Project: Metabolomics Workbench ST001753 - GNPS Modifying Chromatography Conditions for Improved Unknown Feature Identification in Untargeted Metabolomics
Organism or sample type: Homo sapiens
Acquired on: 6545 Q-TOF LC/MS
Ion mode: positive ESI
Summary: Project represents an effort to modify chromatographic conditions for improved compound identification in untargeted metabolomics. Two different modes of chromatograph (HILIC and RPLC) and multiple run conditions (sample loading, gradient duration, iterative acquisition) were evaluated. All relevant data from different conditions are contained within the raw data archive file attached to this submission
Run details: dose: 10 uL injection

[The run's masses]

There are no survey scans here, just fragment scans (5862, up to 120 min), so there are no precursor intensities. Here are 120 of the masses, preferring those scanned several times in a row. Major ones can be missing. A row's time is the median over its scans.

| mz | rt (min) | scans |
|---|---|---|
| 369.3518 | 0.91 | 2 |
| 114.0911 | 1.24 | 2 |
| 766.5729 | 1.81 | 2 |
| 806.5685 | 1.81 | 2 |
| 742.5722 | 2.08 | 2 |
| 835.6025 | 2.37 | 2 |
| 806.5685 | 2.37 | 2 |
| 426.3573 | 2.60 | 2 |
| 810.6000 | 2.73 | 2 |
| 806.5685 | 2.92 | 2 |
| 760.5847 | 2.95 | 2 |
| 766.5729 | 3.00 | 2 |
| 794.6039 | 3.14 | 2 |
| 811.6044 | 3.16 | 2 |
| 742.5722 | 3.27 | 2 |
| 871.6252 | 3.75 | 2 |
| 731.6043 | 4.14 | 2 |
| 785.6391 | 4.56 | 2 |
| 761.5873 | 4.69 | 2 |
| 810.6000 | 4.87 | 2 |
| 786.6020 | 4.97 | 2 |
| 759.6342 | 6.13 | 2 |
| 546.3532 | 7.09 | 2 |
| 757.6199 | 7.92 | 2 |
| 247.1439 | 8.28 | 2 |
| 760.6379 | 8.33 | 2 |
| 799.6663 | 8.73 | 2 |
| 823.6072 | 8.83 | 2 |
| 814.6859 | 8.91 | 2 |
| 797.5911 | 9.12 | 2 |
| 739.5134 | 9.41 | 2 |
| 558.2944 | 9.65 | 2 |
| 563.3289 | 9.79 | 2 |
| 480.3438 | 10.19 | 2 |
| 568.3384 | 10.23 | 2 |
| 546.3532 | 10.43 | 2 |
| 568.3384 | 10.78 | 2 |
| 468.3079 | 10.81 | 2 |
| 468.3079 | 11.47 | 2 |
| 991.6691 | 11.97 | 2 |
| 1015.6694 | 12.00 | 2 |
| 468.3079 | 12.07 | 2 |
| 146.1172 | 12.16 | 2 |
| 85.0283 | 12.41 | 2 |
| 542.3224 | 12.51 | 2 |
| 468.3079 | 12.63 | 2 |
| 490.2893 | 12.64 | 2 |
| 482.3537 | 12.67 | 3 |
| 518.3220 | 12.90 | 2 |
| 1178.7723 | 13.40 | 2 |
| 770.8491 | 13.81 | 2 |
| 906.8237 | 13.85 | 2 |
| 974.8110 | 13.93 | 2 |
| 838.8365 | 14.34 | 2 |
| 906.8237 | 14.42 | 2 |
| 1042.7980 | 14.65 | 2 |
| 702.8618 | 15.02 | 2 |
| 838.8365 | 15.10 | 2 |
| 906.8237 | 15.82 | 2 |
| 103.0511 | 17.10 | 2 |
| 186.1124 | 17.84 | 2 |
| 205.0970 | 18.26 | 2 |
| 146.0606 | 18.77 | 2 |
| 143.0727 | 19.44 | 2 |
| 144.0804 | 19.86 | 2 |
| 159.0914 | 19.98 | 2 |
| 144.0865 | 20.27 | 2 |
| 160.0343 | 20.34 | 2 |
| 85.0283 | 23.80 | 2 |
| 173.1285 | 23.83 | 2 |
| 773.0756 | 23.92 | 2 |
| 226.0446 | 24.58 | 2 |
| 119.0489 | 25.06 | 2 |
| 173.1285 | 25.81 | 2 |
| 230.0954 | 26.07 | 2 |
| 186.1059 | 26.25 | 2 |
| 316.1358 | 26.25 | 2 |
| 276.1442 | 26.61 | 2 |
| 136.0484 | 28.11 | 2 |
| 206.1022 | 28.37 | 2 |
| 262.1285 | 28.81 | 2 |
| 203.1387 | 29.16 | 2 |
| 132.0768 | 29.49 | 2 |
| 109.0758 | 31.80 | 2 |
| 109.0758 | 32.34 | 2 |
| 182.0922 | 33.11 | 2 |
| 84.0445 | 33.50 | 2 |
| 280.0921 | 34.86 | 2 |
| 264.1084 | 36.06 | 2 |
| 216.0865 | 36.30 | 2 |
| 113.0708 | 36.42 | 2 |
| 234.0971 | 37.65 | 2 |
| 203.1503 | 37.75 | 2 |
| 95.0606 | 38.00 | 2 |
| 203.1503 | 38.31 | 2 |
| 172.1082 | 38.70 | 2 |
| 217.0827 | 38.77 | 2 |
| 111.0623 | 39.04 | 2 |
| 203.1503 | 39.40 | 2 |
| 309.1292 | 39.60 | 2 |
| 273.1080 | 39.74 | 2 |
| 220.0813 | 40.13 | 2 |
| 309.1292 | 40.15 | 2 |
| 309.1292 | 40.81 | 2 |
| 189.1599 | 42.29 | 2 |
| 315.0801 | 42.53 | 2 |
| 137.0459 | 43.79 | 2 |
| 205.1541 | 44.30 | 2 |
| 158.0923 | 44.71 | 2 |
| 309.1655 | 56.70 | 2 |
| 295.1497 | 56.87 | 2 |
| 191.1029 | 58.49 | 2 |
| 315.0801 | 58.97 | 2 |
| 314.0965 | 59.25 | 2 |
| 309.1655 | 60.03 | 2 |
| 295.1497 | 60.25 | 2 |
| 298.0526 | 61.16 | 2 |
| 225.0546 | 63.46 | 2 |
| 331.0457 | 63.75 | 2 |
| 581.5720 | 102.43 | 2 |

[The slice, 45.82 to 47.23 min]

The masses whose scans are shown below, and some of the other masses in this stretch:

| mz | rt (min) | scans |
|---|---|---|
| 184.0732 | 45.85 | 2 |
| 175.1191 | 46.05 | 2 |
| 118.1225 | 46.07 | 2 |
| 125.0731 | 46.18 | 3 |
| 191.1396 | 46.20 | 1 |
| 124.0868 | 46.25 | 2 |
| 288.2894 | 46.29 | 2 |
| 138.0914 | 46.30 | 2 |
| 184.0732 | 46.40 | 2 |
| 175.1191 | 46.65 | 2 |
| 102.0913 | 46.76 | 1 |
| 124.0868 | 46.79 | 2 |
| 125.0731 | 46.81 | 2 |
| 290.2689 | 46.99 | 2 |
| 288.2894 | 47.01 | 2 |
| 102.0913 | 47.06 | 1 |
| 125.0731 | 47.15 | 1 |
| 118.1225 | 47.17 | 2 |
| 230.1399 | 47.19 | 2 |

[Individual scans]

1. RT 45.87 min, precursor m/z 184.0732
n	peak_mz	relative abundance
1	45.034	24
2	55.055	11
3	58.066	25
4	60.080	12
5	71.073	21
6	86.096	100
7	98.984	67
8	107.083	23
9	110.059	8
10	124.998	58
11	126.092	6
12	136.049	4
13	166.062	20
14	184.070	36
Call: Best ion formula, uncertain: C5H15NO4P+. Estimated probability 0.81. Class: Organonitrogen compounds.
Assigned peaks: 166.062 C5H13NO3P+ (H2O lost); 98.984 H4O4P+ (C5H11N lost); 86.096 C5H12N+ (H3PO4 lost); 55.055 C4H7+; 45.034 C2H5O+ (C3H10NO3P lost)

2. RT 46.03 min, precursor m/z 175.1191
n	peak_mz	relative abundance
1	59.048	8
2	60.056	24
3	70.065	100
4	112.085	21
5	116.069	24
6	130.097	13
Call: [M+H]+ of Arginine (C6H14N4O2); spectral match. N=C(N)NCCCC(N)C(=O)O. Class: Carboxylic acids and derivatives.
Assigned peaks: 130.097 C5H12N3O+ (CH3NO lost); 70.065 C4H8N+ (C2H7N3O2 lost)

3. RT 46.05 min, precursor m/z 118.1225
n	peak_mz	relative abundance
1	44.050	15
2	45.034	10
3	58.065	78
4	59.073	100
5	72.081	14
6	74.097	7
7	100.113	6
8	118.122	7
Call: Ion formula C6H16NO+; adduct and structure open. Estimated probability 1.00. Class: Organonitrogen compounds.
Assigned peaks: 118.122 precursor; 100.113 C6H14N+ (H2O lost); 74.097 C4H12N+ (C2H4O lost); 72.081 C4H10N+ (C2H6O lost); 58.065 C3H8N+ (C3H8O lost); 45.034 C2H5O+ (C4H11N lost); 44.050 C2H6N+ (C4H10O lost)

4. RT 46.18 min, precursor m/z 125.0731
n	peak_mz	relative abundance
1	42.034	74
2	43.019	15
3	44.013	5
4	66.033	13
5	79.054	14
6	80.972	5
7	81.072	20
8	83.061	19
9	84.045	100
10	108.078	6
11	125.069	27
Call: Ion formula C6H9N2O+; adduct and structure open. Estimated probability 0.91.
Assigned peaks: 84.045 C4H6NO+ (C2H3N lost); 83.061 C4H7N2+ (C2H2O lost); 66.033 C4H4N+ (C2H5NO lost); 44.013 CH2NO+ (C5H7N lost); 42.034 C2H4N+ (C4H5NO lost)

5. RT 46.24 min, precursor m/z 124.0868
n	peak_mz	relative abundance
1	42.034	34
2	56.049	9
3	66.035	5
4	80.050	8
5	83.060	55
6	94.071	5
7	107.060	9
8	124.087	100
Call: Ion formula C6H10N3+; adduct and structure open. Estimated probability 1.00.
Assigned peaks: 124.087 precursor; 107.060 C6H7N2+ (NH3 lost); 83.060 C4H7N2+ (C2H3N lost); 56.049 C3H6N+ (C3H4N2 lost); 42.034 C2H4N+ (C4H6N2 lost)

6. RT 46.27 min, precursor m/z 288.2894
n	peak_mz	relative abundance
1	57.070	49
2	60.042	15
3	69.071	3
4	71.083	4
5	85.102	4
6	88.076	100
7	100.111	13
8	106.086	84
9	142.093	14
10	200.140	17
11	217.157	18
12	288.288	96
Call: Ion formula C17H38NO2+; adduct and structure open. Estimated probability 1.00.
Assigned peaks: 288.288 precursor; 57.070 C4H9+

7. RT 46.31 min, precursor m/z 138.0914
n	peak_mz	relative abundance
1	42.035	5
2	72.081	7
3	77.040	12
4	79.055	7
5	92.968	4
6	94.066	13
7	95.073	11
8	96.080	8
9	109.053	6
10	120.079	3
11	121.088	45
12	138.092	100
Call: Ion formula C8H12NO+; adduct and structure open. A better scan would help confirm this. Estimated probability 0.98.
Possible structures (probability): 2,4,6-Trimethylpyridine 1-oxide, Cc1cc(C)[n+]([O-])c(C)c1 as [M+H]+, p=0.23; 1-hydroxy-2,4,5-trimethylpyridin-1-ium, Cc1cc(C)[n+](O)cc1C as [M]+, p=0.12; 1-hydroxy-2,3,6-trimethylpyridin-1-ium, Cc1ccc(C)[n+](O)c1C as [M]+, p=0.09; 1-hydroxy-2,3,4-trimethylpyridin-1-ium, Cc1cc[n+](O)c(C)c1C as [M]+, p=0.06; 2,3,5-trimethyl-1-oxidopyridin-1-ium, Cc1cc(C)c(C)[n+]([O-])c1 as [M+H]+, p=0.04; other, p=0.46
Assigned peaks: 138.092 precursor; 121.088 C8H11N+•; 109.053 C6H7NO+•; 96.080 C6H10N+ (C2H2O lost); 94.066 C6H8N+ (C2H4O lost); 79.055 C6H7+ (C2H5NO lost); 72.081 C4H10N+ (C4H2O lost); 42.035 C2H4N+ (C6H8O lost)

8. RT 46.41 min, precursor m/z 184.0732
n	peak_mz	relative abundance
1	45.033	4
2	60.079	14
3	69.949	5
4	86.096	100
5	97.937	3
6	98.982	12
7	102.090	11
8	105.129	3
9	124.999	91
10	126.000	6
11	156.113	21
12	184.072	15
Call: Best ion formula, uncertain: C5H15NO4P+. This spectrum alone may not be enough to confirm it. Estimated probability 0.84.
Assigned peaks: 184.072 precursor; 124.999 C2H6O4P+ (C3H9N lost); 86.096 C5H12N+ (H3PO4 lost)

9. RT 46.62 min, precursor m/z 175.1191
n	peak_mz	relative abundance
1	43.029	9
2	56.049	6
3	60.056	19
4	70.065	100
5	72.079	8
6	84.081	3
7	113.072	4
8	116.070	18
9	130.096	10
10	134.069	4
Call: Neutral formula C6H14N4O2 ([M+H]+); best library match Arginine, SMILES N=C(N)NCCCC(N)C(=O)O. (Organic acids and derivatives > Carboxylic acids and derivatives).
Assigned peaks: 116.070 C5H10NO2+ (piece *CCCC(N)C(=O)O); 70.065 C4H8N+ (C2H7N3O2 lost)

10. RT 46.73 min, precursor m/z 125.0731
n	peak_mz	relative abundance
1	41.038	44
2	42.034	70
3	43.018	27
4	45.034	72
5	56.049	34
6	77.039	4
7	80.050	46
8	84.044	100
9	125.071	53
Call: Ion formula C6H9N2O+; adduct and structure open. Estimated probability 0.91.
Assigned peaks: 125.071 precursor; 84.044 C4H6NO+ (C2H3N lost); 80.050 C5H6N+ (CH3NO lost); 56.049 C3H6N+ (C3H3NO lost); 45.034 C2H5O+ (C4H4N2 lost); 43.018 C2H3O+ (C4H6N2 lost); 42.034 C2H4N+ (C4H5NO lost); 41.038 C3H5+ (C3H4N2O lost)

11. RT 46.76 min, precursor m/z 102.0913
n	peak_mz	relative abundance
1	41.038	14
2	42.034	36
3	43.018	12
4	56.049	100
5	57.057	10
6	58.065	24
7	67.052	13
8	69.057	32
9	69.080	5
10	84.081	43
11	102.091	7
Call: Ion formula C5H12NO+; adduct and structure open. Estimated probability 1.00.
Assigned peaks: 102.091 precursor; 84.081 C5H10N+ (H2O lost); 58.065 C3H8N+ (C2H4O lost); 56.049 C3H6N+ (C2H6O lost); 43.018 C2H3O+ (C3H9N lost); 42.034 C2H4N+ (C3H8O lost); 41.038 C3H5+ (C2H7NO lost)

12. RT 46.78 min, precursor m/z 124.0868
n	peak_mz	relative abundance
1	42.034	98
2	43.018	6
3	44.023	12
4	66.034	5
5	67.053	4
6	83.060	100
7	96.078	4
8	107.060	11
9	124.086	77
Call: Ion formula C6H10N3+; adduct and structure open. Estimated probability 0.98.
Assigned peaks: 124.086 precursor; 107.060 C6H7N2+ (NH3 lost); 83.060 C4H7N2+ (C2H3N lost); 66.034 C4H4N+ (C2H6N2 lost); 42.034 C2H4N+ (C4H6N2 lost)

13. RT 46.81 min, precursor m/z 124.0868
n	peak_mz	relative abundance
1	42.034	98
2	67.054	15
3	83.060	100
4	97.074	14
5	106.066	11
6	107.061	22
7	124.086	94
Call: Ion formula C6H10N3+; adduct and structure open. Estimated probability 1.00.
Assigned peaks: 124.086 precursor; 107.061 C6H7N2+ (NH3 lost); 83.060 C4H7N2+ (C2H3N lost); 67.054 C5H7+ (CH3N3 lost); 42.034 C2H4N+ (C4H6N2 lost)

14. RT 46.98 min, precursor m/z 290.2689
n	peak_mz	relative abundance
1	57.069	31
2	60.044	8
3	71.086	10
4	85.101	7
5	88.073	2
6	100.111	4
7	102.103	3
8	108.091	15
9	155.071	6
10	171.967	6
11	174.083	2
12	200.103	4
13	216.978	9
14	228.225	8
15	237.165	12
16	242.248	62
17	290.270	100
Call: Ion formula C16H36NO3+; adduct and structure open. Estimated probability 0.94.
Possible structures for C16H32O3 [M+NH4]+ (probability): hydroxyhexadecanoate, CCCCCCCCCCCCCCC(O)C(=O)O, p=0.18; other, p=0.82
Assigned peaks: 290.270 precursor; 242.248 C15H32NO+ (CH4O2 lost); 85.101 C6H13+; 71.086 C5H11+; 60.044 C2H6NO+; 57.069 C4H9+

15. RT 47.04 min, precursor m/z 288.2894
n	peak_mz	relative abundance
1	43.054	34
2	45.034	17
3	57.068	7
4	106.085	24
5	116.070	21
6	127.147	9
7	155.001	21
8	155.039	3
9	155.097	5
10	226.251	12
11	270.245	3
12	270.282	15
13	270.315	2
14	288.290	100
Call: Ion formula C17H38NO2+; adduct and structure open.

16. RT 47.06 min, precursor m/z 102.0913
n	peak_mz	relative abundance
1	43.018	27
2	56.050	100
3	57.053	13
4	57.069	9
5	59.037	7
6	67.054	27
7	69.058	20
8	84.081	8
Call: Ion formula C5H12NO+; adduct and structure open. Estimated probability 1.00.
Assigned peaks: 84.081 C5H10N+ (H2O lost); 67.054 C5H7+ (H2O + NH3 lost); 57.069 C4H9+ (CH3NO lost); 56.050 C3H6N+ (C2H6O lost); 43.018 C2H3O+ (C3H9N lost)

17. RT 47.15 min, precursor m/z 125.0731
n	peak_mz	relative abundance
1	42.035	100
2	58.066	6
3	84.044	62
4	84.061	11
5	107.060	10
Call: Ion formula C6H9N2O+; adduct and structure open. Estimated probability 0.91.
Assigned peaks: 107.060 C6H7N2+ (H2O lost); 84.044 C4H6NO+ (C2H3N lost); 42.035 C2H4N+ (C4H5NO lost)

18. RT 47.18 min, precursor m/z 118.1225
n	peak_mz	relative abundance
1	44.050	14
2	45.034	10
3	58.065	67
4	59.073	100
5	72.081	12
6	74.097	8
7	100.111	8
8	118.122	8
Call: Ion formula C6H16NO+; adduct and structure open. Estimated probability 1.00. Class: Organonitrogen compounds.
Assigned peaks: 118.122 precursor; 100.111 C6H14N+ (H2O lost); 74.097 C4H12N+ (C2H4O lost); 72.081 C4H10N+ (C2H6O lost); 58.065 C3H8N+ (C3H8O lost); 45.034 C2H5O+ (C4H11N lost); 44.050 C2H6N+ (C4H10O lost)

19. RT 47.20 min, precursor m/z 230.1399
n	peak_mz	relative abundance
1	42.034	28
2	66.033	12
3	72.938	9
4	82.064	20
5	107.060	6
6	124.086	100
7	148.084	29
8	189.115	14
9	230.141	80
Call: Ion formula C12H16N5+; adduct and structure open. Estimated probability 0.94. Class: Diazines.
Assigned peaks: 230.141 precursor; 124.086 C6H10N3+ (C6H6N2 lost); 107.060 C6H7N2+ (C6H9N3 lost); 82.064 C5H8N+ (C7H8N4 lost); 66.033 C4H4N+ (C8H12N4 lost); 42.034 C2H4N+ (C10H12N4 lost)

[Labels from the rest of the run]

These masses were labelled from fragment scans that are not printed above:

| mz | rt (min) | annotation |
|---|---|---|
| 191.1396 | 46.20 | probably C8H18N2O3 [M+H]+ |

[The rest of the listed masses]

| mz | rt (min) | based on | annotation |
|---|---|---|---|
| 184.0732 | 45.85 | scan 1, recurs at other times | tentatively C5H15NO4P+ (perhaps background, or a peak's tail) |
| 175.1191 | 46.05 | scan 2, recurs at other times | putatively Arginine, C6H14N4O2 [M+H]+ (perhaps background, or a peak's tail) |
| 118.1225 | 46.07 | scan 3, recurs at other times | C6H16NO+ (perhaps background, or a peak's tail) |
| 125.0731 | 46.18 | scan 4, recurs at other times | C6H9N2O+ (perhaps background, or a peak's tail) |
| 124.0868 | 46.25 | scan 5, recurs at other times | C6H10N3+ (perhaps background, or a peak's tail) |
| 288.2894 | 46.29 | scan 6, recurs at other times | C17H38NO2+ (perhaps background, or a peak's tail) |
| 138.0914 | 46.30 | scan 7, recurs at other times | probably C8H12NO+ (perhaps background, or a peak's tail) |
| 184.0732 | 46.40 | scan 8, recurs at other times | tentatively C5H15NO4P+ (perhaps background, or a peak's tail) |
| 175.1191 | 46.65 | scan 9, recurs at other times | putatively Arginine, C6H14N4O2 [M+H]+ (perhaps background, or a peak's tail) |
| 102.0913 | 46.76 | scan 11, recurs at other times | C5H12NO+ (perhaps background, or a peak's tail) |
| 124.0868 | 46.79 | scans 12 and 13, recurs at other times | C6H10N3+ (perhaps background, or a peak's tail) |
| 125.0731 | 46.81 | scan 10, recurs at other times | C6H9N2O+ (perhaps background, or a peak's tail) |
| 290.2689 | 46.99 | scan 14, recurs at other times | C16H36NO3+ (perhaps background, or a peak's tail) |
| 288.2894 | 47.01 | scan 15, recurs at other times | probably C17H38NO2+ (perhaps background, or a peak's tail) |
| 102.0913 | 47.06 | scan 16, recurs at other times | C5H12NO+ (perhaps background, or a peak's tail) |
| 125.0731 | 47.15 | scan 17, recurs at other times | C6H9N2O+ (perhaps background, or a peak's tail) |
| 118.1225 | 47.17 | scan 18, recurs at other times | C6H16NO+ (perhaps background, or a peak's tail) |
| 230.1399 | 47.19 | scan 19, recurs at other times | C12H16N5+ (perhaps background, or a peak's tail) |